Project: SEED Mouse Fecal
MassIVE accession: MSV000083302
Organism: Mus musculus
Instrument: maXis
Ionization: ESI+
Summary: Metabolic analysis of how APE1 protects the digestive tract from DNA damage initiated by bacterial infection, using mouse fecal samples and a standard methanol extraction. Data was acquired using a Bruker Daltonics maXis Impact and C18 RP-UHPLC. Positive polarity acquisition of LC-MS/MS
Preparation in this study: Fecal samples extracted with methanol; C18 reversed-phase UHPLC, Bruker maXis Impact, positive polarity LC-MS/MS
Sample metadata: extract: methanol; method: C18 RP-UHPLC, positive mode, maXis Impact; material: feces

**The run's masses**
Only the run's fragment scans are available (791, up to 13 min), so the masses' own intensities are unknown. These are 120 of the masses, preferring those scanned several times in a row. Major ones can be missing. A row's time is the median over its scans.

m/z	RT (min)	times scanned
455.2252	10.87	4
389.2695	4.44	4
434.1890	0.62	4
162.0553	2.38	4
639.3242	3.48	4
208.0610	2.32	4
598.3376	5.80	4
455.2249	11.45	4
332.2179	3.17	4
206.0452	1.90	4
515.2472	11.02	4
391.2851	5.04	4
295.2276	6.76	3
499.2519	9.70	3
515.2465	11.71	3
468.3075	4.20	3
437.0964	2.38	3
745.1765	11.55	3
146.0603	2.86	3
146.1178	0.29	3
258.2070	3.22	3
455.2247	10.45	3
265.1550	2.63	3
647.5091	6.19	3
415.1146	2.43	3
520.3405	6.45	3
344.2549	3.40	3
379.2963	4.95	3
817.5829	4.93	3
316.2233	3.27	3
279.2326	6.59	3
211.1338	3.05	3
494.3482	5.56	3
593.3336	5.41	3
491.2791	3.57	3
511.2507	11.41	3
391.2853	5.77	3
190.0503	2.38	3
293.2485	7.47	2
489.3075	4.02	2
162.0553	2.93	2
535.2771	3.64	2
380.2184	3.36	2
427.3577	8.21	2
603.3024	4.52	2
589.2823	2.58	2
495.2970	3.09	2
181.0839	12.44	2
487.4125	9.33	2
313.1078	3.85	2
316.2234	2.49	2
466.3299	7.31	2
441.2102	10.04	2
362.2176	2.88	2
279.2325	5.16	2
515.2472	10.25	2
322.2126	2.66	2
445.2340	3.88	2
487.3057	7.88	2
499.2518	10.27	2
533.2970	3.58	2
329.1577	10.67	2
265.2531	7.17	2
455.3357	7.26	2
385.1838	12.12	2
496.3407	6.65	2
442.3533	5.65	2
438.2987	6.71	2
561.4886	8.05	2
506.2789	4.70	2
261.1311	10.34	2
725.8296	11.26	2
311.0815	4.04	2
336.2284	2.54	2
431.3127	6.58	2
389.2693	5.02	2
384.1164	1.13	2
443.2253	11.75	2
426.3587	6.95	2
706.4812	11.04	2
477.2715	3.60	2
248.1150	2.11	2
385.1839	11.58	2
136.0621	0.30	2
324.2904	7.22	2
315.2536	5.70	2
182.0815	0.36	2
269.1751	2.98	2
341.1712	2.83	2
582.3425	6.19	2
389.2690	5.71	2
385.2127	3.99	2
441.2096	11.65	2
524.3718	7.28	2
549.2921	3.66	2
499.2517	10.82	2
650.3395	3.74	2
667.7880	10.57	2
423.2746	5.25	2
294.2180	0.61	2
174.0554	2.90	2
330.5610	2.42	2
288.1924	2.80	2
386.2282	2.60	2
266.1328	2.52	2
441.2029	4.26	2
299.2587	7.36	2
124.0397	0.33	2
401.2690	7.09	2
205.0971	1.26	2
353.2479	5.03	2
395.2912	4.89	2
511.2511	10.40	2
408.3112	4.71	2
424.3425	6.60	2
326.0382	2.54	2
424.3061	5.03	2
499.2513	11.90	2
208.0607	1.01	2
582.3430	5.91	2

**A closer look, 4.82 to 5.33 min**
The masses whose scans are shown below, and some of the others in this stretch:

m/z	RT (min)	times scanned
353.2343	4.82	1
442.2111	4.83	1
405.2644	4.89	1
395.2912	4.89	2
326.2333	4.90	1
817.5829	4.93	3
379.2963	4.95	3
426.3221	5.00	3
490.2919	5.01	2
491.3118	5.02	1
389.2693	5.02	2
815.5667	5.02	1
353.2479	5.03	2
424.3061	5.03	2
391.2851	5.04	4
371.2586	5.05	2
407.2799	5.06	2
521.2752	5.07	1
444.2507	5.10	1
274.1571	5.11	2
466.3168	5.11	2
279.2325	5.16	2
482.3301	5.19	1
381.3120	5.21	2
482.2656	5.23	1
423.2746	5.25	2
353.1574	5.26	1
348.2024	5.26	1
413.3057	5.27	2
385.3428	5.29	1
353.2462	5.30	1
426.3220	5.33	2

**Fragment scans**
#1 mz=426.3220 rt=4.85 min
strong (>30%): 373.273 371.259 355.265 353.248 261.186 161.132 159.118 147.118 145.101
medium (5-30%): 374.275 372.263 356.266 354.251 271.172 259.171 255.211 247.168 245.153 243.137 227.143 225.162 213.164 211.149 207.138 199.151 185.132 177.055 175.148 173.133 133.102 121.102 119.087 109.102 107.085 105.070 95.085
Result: C24H44NO5+; most likely C24H40O5 as [M+NH4]+. No structure assigned. Confidence 0.87.
Annotated peaks: 95.085: C7H11+; 105.070: C8H9+; 107.085: C8H11+; 109.102: C8H13+; 119.087: C9H11+; 121.102: C9H13+; 133.102: C10H13+; 145.101: C11H13+; 147.118: C11H15+; 159.118: C12H15+; 161.132: C12H17+; 173.133: C13H17+; 175.148: C13H19+; 177.055: C10H9O3+; 185.132: C14H17+; 207.138: C13H19O2+; 211.149: C16H19+; 213.164: C16H21+; 227.143: C16H19O+; 355.265: C24H35O2+
Structure candidates for C24H40O5 [M+NH4]+, most likely first: avicholic acid, CC(CCC(=O)O)C1C(O)CC2C3C(O)CC4CC(O)CCC4(C)C3CCC21C (0.16); cholic acid, CC(CCC(=O)O)C1CCC2C3C(O)CC4CC(O)CCC4(C)C3CC(O)C12C (0.07); 1beta,3alpha,7alpha-Trihydroxy-5beta-cholan-24-oic Acid, CC(CCC(=O)O)C1CCC2C3C(O)CC4CC(O)CC(O)C4(C)C3CCC12C (0.05); CC(CCC(=O)O)C1CC(O)C2C3CCC4CC(O)CCC4(C)C3C(O)CC12C (0.05); none of these (0.67)

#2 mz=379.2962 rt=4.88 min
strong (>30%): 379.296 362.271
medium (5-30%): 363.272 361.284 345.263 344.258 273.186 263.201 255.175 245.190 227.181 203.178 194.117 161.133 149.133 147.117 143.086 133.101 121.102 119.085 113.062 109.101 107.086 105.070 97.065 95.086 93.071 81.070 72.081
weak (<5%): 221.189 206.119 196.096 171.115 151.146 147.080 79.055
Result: The ion is C22H39N2O3+. This scan alone may not settle the call. Confidence 0.93.
Annotated peaks: 72.081: C4H10N+; 79.055: C6H7+; 81.070: C6H9+; 93.071: C7H9+; 95.086: C7H11+; 97.065: C6H9O+; 105.070: C8H9+; 107.086: C8H11+; 109.101: C8H13+; 119.085: C9H11+; 121.102: C9H13+; 133.101: C10H13+; 143.086: C11H11+; 147.080: C10H11O+; 147.117: C11H15+; 149.133: C11H17+; 161.133: C12H17+; 194.117: C11H16NO2+; 196.096: C10H14NO3+; 245.190: C17H25O+; 263.201: C17H27O2+; 344.258: C22H34NO2+ loss of H2O + NH3; 362.271: C22H36NO3+ loss of NH3; 379.296: C22H39N2O3+ (precursor)

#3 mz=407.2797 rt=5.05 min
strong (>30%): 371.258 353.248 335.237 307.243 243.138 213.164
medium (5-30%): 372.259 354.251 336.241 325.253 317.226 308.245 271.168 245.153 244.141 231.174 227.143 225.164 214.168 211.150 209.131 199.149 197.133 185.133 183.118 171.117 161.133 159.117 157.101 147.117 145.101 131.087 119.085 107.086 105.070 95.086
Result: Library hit: 3-alpha-7-beta-12-keto; C24H38O5; [M+H]+; CC(CCC(=O)O)C1CCC2C3C(O)CC4CC(O)CCC4(C)C3CC(=O)C12C. A positional isomer or stereoisomer could give the same spectrum.
Annotated peaks: 105.070: C8H9+; 107.086: C8H11+; 119.085: C9H11+; 131.087: C10H11+; 145.101: C11H13+; 147.117: C11H15+; 157.101: C12H13+; 159.117: C12H15+; 161.133: C12H17+; 171.117: C13H15+; 183.118: C14H15+; 185.133: C14H17+; 197.133: C15H17+; 199.149: C15H19+; 211.150: C16H19+; 213.164: C16H21+; 231.174: C16H23O+; 307.243: C23H31+; 325.253: C23H33O+; 335.237: C24H31O+; 353.248: C24H33O2+ loss of 3 H2O; 371.258: C24H35O3+ loss of 2 H2O

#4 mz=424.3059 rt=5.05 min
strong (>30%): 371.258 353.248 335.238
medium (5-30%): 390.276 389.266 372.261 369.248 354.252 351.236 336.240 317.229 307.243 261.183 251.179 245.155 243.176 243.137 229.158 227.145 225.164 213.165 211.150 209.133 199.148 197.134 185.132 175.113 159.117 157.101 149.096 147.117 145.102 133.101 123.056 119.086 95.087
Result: Elutes with scan 3, and the two masses fit one molecule, C24H38O5, as [M+H]+ there and [M+NH4]+ here. Without that clue: [M+NH4]+ of C24H38O5; best candidate, uncertain: 7-Ketodeoxycholic acid, CC(CCC(=O)O)C1CCC2C3C(=O)CC4CC(O)CCC4(C)C3CC(O)C12C. Confidence 0.63.
Annotated peaks: 95.087: C7H11+; 119.086: C9H11+; 133.101: C10H13+; 145.102: C11H13+; 147.117: C11H15+; 149.096: C10H13O+; 157.101: C12H13+; 159.117: C12H15+; 175.113: C12H15O+; 197.134: C15H17+; 209.133: C16H17+; 211.150: C16H19+; 213.165: C16H21+; 225.164: C17H21+; 307.243: C23H31+; 335.238: C24H31O+; 353.248: C24H33O2+; 371.258: C24H35O3+ loss of 2 H2O + NH3
Structure candidates for C24H38O5 [M+NH4]+, most likely first: 7-Ketodeoxycholic acid, CC(CCC(=O)O)C1CCC2C3C(=O)CC4CC(O)CCC4(C)C3CC(O)C12C (0.63); none of these (0.37)

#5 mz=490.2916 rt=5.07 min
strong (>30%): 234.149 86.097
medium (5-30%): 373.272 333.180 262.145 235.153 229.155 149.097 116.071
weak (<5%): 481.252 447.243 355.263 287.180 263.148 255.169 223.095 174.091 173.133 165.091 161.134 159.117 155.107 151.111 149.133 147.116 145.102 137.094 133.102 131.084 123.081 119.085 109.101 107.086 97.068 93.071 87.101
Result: Small ions: 149.097 C10H13O+, 116.071 C5H10NO2+, 86.097 C5H12N+. Often a marker: 86.097 (leucine or isoleucine immonium); isomers are possible. No formula scored well. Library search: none.

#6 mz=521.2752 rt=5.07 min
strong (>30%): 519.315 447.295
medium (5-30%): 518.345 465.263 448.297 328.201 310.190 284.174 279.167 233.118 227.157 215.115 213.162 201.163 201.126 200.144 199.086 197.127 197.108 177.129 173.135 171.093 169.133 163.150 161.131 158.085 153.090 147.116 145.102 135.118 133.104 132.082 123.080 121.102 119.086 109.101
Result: Best ion formula, uncertain: C28H41O9+. This spectrum alone may not be enough to confirm it. Much of the strong signal is not assigned to this ion.

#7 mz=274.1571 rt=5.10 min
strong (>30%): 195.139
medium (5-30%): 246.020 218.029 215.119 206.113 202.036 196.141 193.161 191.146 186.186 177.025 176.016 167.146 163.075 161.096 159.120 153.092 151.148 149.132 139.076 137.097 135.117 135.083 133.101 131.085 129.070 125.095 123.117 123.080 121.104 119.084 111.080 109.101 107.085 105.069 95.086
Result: Small ions: 139.076 C8H11O2+, 137.097 C9H13O+, 135.117 C10H15+, 131.085 C10H11+, 129.070 C10H9+, 123.117 C9H15+, 109.101 C8H13+, 95.086 C7H11+. No formula scored well. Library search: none.

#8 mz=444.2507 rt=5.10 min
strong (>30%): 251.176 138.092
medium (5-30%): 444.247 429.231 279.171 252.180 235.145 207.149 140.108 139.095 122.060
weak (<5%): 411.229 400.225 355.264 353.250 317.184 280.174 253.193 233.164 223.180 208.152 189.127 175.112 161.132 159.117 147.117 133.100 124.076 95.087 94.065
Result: Small ions: 140.108 C8H14NO+, 138.092 C8H12NO+, 122.060 C7H8NO+. No formula scored well. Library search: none.

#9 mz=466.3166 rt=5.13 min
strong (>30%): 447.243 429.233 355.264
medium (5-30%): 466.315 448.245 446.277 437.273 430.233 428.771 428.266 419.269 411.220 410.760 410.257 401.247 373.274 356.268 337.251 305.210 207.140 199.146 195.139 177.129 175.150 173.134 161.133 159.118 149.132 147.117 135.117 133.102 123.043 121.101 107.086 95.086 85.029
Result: Best ion formula, uncertain: C26H44NO6+. This scan alone may not settle the call.

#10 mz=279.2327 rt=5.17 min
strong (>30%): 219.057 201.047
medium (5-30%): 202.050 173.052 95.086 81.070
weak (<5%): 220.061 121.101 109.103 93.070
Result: The ion is C18H31O2+. This scan alone may not settle the call. Much of the strong signal is not assigned to this ion.

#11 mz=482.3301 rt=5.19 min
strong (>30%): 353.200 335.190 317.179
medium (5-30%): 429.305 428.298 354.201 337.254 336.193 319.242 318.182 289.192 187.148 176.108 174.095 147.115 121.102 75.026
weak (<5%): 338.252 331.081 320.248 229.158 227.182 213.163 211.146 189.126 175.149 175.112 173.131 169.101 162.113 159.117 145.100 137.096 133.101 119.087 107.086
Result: Best ion formula, uncertain: C27H48NO4S+. This scan alone may not settle the call.

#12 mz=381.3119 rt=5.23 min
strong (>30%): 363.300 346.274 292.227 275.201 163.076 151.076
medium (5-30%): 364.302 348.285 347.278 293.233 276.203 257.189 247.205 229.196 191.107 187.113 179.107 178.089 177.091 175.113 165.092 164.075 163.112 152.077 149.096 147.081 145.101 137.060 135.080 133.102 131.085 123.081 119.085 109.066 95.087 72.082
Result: Best ion formula, uncertain: C22H41N2O3+. Confidence 0.55.
Annotated peaks: 95.087: C7H11+; 109.066: C7H9O+; 119.085: C9H11+; 131.085: C10H11+; 133.102: C10H13+; 135.080: C9H11O+; 137.060: C8H9O2+; 145.101: C11H13+; 147.081: C10H11O+; 149.096: C10H13O+; 151.076: C9H11O2+; 163.076: C10H11O2+; 163.112: C11H15O+; 165.092: C10H13O2+; 175.113: C12H15O+; 177.091: C11H13O2+; 179.107: C11H15O2+; 191.107: C12H15O2+; 292.227: C18H30NO2+ loss of C4H11NO; 346.274: C22H36NO2+ loss of H2O + NH3

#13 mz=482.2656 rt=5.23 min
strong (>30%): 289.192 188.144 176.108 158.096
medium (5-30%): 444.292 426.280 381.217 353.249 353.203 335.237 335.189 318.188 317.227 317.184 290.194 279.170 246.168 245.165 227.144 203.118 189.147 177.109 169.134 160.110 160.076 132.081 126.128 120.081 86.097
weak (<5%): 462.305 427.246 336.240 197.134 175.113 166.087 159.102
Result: Small ions: 158.096 C11H12N+, 132.081 C9H10N+, 126.128 C8H16N+, 120.081 C8H10N+, 86.097 C5H12N+. Often a marker: 86.097 (leucine or isoleucine immonium); isomers are possible. No formula scored well. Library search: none.

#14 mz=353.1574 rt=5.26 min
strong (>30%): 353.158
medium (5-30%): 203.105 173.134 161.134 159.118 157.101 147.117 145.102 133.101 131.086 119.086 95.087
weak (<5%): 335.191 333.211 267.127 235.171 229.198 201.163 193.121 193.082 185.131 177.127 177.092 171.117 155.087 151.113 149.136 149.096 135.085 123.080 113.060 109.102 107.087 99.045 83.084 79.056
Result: Best ion formula, uncertain: C16H26NaO7+. Confidence 0.76.
Annotated peaks: 99.045: C5H7O2+; 109.102: C8H13+; 113.060: C6H9O2+; 119.086: C9H11+; 131.086: C10H11+; 133.101: C10H13+; 145.102: C11H13+; 147.117: C11H15+; 149.096: C10H13O+; 151.113: C10H15O+; 157.101: C12H13+; 159.118: C12H15+; 161.134: C12H17+; 171.117: C13H15+; 177.092: C11H13O2+; 193.121: C10H18NaO2+; 203.105: C11H16NaO2+; 235.171: C15H23O2+; 353.158: C16H26NaO7+ (precursor)

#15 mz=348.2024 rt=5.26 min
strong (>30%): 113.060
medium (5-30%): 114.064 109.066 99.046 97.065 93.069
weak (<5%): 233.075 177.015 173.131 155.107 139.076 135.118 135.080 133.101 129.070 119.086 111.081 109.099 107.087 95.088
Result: [M+NH4]+ of C16H26O7; best candidate, uncertain: Tetraethylene glycol dimethacrylate, C=C(C)C(=O)OCCOCCOCCOCCOC(=O)C(=C)C. Confidence 0.57.
Annotated peaks: 97.065: C6H9O+; 109.066: C7H9O+; 111.081: C7H11O+; 113.060: C6H9O2+; 119.086: C9H11+
Structure candidates for C16H26O7 [M+NH4]+, most likely first: Tetraethylene glycol dimethacrylate, C=C(C)C(=O)OCCOCCOCCOCCOC(=O)C(=C)C (0.57); none of these (0.43)

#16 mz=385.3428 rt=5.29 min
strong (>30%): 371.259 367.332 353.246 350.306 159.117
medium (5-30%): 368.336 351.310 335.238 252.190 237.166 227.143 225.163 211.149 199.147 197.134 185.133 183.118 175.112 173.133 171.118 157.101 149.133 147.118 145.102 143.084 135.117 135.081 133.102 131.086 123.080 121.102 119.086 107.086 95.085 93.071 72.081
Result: Best ion formula, uncertain: C22H45N2O3+. Confidence 0.69.
Annotated peaks: 72.081: C4H10N+; 93.071: C7H9+; 95.085: C7H11+; 107.086: C8H11+; 119.086: C9H11+; 121.102: C9H13+; 131.086: C10H11+; 133.102: C10H13+; 135.081: C9H11O+; 135.117: C10H15+; 145.102: C11H13+; 147.118: C11H15+; 149.133: C11H17+; 157.101: C12H13+; 159.117: C12H15+; 171.118: C13H15+; 173.133: C13H17+; 175.112: C12H15O+; 183.118: C14H15+; 185.133: C14H17+; 197.134: C15H17+; 211.149: C16H19+; 350.306: C22H40NO2+ loss of H2O + NH3; 367.332: C22H43N2O2+ loss of H2O

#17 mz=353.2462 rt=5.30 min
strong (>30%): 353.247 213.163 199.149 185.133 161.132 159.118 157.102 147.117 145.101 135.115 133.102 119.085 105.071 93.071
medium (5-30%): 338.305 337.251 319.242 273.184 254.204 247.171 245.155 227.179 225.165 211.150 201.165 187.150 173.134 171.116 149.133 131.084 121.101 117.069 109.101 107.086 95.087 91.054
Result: Small ions: 159.118 C12H15+, 157.102 C12H13+, 149.133 C11H17+, 147.117 C11H15+, 145.101 C11H13+, 133.102 C10H13+, 109.101 C8H13+, 107.086 C8H11+, 105.071 C8H9+, 93.071 C7H9+, 91.054 C7H7+. Often a marker: 91.054 (benzyl or tropylium); isomers are possible. No formula scored well. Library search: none.

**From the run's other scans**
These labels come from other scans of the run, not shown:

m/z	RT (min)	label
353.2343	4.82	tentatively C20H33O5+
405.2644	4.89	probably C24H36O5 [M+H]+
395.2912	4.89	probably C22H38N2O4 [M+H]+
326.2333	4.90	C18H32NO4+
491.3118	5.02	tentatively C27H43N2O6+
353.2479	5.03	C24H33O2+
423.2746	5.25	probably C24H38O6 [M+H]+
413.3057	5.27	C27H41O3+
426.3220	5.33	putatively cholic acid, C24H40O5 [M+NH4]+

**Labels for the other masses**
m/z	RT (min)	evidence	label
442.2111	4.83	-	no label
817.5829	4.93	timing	probably [2M+H]+ of the molecule that gives 426.3221 (C24H40O5)
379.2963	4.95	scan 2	probably C22H39N2O3+
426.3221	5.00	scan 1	probably C24H40O5 [M+NH4]+
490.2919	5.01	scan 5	no label
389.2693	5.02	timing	probably [M+H-H2O]+ of the molecule that gives 407.2799 (putatively 3-alpha-7-beta-12-keto)
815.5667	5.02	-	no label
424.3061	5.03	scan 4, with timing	tentatively 7-Ketodeoxycholic acid, C24H38O5 [M+NH4]+, though it may just be [M+NH4]+ of the molecule that gives 407.2799 (putatively 3-alpha-7-beta-12-keto)
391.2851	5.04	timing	probably [M+H-H2O]+ of the molecule that gives 426.3221 (C24H40O5)
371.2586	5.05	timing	probably [M+H-2H2O]+ of the molecule that gives 407.2799 (putatively 3-alpha-7-beta-12-keto)
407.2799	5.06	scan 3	putatively 3-alpha-7-beta-12-keto, C24H38O5 [M+H]+
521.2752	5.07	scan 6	tentatively C28H41O9+ (the spectrum may be mixed)
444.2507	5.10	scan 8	no label
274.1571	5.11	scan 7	no label
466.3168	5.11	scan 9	tentatively C26H44NO6+
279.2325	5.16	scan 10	probably C18H31O2+ (the spectrum may be mixed)
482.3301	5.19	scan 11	tentatively C27H48NO4S+
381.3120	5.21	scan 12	tentatively C22H41N2O3+
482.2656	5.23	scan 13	no label
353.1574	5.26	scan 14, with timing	probably [M+Na]+ of the molecule that gives 348.2024 (tentatively Tetraethylene glycol dimethacrylate), usually a lab contaminant
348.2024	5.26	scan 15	tentatively Tetraethylene glycol dimethacrylate, C16H26O7 [M+NH4]+, usually a lab contaminant
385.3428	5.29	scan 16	tentatively C22H45N2O3+
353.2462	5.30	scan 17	no label

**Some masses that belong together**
- At 5.00 min, 3 masses probably come from one molecule, C24H40O5: 426.3221 [M+NH4]+, 391.2851 [M+H-H2O]+ and 817.5829 [2M+H]+.
- At 5.06 min, 3 masses probably come from one molecule, putatively 3-alpha-7-beta-12-keto (C24H38O5): 407.2799 [M+H]+, 389.2693 [M+H-H2O]+ and 371.2586 [M+H-2H2O]+.
- At 5.26 min, 2 masses probably come from one molecule, tentatively Tetraethylene glycol dimethacrylate (C16H26O7), usually a lab contaminant: 348.2024 [M+NH4]+ and 353.1574 [M+Na]+.